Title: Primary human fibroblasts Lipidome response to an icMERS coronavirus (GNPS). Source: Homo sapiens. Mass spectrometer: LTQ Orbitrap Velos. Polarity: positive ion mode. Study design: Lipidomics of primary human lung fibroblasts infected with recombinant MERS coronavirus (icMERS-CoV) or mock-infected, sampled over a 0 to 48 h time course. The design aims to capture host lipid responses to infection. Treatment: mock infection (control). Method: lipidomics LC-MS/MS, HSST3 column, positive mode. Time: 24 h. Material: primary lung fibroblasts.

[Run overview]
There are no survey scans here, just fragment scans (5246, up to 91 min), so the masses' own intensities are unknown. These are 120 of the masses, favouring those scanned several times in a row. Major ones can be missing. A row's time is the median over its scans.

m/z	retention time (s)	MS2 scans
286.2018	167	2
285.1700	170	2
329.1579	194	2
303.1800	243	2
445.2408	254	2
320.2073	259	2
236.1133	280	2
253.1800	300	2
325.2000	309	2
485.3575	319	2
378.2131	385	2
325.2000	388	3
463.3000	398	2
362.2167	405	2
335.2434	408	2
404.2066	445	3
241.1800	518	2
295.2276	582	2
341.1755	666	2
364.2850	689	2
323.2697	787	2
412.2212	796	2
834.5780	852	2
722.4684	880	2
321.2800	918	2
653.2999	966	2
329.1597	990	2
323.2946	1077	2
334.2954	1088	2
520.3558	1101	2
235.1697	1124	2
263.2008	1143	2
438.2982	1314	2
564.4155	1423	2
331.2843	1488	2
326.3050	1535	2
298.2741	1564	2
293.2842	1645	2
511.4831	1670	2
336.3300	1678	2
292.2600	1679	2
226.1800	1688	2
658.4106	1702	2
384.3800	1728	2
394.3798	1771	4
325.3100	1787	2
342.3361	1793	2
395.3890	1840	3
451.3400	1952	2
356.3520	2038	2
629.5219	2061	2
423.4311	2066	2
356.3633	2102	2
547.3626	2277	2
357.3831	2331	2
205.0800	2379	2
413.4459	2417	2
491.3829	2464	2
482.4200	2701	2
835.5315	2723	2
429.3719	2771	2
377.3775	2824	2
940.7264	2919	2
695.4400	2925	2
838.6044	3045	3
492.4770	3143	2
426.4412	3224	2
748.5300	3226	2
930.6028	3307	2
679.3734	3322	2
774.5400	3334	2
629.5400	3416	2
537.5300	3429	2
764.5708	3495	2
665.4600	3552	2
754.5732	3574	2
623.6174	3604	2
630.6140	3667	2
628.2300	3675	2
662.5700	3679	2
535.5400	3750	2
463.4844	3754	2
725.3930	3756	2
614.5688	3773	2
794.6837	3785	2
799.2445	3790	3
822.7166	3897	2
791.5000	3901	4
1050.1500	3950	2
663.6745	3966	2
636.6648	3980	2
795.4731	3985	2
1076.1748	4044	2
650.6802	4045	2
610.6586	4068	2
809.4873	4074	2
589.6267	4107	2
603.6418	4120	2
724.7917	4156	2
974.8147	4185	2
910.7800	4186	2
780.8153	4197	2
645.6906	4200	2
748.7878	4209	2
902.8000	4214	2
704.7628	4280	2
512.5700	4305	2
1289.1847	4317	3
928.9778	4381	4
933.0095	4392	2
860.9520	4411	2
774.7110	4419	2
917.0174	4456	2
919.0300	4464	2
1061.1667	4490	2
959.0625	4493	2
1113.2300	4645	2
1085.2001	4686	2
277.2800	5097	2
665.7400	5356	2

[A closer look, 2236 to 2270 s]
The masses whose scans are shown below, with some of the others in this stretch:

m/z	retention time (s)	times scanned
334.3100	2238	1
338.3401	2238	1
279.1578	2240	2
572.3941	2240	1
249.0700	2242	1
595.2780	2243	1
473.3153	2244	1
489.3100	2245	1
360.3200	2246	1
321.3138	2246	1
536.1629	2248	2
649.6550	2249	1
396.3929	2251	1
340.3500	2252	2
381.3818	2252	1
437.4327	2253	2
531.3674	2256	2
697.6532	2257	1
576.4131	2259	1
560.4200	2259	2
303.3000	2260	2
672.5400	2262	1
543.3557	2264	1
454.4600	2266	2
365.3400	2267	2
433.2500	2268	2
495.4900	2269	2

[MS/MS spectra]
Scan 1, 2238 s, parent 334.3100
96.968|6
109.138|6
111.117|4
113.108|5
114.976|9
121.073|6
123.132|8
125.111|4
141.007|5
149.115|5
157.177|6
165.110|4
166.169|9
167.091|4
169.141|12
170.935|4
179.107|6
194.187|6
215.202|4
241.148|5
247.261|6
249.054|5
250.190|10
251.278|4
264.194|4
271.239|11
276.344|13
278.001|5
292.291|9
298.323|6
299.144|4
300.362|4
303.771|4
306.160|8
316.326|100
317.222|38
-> Tentative composition C22H40NO+. This scan alone may not settle the call.

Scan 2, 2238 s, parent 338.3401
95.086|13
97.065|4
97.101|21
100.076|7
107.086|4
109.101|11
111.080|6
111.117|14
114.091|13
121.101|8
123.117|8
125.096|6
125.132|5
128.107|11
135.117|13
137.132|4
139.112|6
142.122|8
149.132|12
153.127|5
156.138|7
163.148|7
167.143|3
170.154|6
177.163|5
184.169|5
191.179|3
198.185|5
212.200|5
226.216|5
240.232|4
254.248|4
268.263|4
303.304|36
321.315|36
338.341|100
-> Precursor loses NH3 to 321.315, H2O + NH3 to 303.304. Tentatively the lipid FA 22:1 amide (C22H43NO, [M+H]+).

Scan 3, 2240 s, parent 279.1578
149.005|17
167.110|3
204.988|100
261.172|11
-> The ion is C16H23O4+. This scan alone may not settle the call. Some main peaks are unassigned, so the spectrum may be mixed.

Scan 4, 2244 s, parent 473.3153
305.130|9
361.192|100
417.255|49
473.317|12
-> Precursor loses C4H8 to 417.255. C29H46O3P+; most likely C29H45O3P as [M+H]+. No structure assigned. Likely class: Benzene and substituted derivatives.

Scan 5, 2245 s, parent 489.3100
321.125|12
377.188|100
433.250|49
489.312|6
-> C29H46O4P+; most likely C29H45O4P as [M+H]+. No structure assigned.
Candidates for C29H45O4P [M+H]+, with the chance of each:
- bis(2,4-ditert-butylphenyl) methyl phosphate, COP(=O)(Oc1ccc(C(C)(C)C)cc1C(C)(C)C)Oc1ccc(C(C)(C)C)cc1C(C)(C)C 24%
- not listed 76%

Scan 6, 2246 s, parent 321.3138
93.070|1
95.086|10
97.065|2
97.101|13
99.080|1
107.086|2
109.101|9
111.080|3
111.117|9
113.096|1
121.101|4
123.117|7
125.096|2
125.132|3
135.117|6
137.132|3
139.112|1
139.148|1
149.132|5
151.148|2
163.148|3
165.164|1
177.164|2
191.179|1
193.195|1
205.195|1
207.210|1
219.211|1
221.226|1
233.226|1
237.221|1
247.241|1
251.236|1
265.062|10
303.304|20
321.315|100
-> Fragment formulas: 303.304 C22H39+, 123.117 C9H15+, 111.117 C8H15+, 109.101 C8H13+, 97.101 C7H13+, 95.086 C7H11+. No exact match. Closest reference: Lactobacillic acid, CCCCCCC1CC1CCCCCCCCCC(=O)O ([M+H-H2O]+ 279.2682), shifted by +42.0470 (+C3H6). 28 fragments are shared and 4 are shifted. Ion formula C22H41O+.

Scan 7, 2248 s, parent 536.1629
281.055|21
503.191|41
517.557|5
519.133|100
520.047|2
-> Likely siloxane background ion. This scan alone may not settle the call.

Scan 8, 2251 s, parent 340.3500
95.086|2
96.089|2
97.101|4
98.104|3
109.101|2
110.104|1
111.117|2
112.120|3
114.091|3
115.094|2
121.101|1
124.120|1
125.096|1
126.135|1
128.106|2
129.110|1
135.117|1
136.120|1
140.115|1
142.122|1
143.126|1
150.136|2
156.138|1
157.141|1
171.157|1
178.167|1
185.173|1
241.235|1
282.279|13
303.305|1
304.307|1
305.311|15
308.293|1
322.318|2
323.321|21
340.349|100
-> By mass alone: 135.117 C10H15+, 111.117 C8H15+, 109.101 C8H13+, 97.101 C7H13+, 95.086 C7H11+. No confident formula. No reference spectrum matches.

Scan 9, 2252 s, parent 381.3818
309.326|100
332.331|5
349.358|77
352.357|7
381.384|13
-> Precursor loses CH4O to 349.358. Candidate ion formulas, none certain: C24H49N2O+ 0.69. If right, neutral C24H48N2O, [M+H]+. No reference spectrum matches.

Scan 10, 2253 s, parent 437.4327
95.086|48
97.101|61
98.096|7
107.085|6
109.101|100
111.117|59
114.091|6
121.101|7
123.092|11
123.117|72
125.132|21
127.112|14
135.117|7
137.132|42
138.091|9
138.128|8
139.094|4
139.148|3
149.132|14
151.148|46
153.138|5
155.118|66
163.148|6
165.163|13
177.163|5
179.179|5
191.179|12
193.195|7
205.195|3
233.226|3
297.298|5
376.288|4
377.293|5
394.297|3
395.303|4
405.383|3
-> C29H57O2+; most likely C29H56O2 as [M+H]+. No structure assigned.

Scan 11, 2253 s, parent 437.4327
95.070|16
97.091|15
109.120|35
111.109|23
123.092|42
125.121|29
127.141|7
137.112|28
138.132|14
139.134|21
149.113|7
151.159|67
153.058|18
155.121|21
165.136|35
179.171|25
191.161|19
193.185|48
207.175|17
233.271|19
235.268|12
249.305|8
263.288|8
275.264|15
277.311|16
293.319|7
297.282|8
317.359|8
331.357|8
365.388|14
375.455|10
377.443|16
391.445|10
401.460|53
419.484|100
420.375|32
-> The ion is C29H57O2+. This scan alone may not settle the call. Some main peaks are unassigned, so the spectrum may be mixed.

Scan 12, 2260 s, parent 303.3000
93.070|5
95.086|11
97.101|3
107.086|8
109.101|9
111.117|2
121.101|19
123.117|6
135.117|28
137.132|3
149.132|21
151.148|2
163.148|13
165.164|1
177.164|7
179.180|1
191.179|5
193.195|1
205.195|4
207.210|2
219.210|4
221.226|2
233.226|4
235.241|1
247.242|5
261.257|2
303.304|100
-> By mass alone: 111.117 C8H15+, 97.101 C7H13+, 95.086 C7H11+, 93.070 C7H9+. No confident formula. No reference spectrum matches.

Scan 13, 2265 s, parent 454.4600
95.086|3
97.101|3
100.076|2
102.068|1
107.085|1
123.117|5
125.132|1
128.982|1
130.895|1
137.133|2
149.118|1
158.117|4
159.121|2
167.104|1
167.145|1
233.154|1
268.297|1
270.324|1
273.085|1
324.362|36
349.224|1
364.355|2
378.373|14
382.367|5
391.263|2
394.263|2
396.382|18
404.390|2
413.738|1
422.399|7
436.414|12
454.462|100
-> Tentative composition C29H60NO2+.

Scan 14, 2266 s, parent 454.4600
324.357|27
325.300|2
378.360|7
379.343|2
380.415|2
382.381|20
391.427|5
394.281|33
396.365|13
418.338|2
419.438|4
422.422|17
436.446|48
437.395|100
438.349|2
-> Tentative composition C29H60NO2+. Some main peaks are unassigned, so the spectrum may be mixed.

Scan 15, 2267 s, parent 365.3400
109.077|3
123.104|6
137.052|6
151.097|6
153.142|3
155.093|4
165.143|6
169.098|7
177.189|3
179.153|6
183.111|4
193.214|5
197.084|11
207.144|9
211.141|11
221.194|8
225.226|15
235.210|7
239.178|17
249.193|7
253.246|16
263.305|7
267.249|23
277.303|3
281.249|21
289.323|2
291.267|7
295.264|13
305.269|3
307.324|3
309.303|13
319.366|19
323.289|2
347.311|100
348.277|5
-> The ion is C24H45O2+. This scan alone may not settle the call. Some main peaks are unassigned, so the spectrum may be mixed.

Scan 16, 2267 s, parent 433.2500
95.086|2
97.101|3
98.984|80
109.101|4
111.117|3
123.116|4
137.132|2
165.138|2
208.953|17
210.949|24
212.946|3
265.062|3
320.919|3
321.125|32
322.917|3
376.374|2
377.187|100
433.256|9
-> Precursor loses C4H8 to 377.187. C25H38O4P+; most likely C25H37O4P as [M+H]+. No structure assigned.

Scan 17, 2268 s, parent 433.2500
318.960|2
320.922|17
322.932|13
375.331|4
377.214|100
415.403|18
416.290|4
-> Tentative composition C25H38O4P+. This scan alone may not settle the call. Some main peaks are unassigned, so the spectrum may be mixed.

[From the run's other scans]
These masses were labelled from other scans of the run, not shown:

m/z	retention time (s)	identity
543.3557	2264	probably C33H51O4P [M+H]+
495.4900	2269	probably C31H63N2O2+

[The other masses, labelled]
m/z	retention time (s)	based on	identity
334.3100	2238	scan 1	tentatively C22H40NO+
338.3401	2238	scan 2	tentatively FA 22:1 amide, C22H43NO [M+H]+, usually a lab contaminant
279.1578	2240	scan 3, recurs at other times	probably C16H23O4+ (the spectrum may be mixed) (perhaps background, or a peak's tail)
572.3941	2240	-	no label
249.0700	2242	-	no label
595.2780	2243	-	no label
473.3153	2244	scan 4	probably C29H45O3P [M+H]+
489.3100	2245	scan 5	probably C29H45O4P [M+H]+
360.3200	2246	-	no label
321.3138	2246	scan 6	C22H41O+
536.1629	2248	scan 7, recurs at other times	probably a siloxane background ion (perhaps background, or a peak's tail)
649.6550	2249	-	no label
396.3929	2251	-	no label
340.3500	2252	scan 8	no label
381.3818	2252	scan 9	no label
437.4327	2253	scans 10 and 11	probably C29H56O2 [M+H]+
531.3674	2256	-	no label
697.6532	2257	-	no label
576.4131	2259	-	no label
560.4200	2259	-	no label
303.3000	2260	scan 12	no label
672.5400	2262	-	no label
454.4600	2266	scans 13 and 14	tentatively C29H60NO2+
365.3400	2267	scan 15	probably C24H45O2+ (the spectrum may be mixed)
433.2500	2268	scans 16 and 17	probably C25H37O4P [M+H]+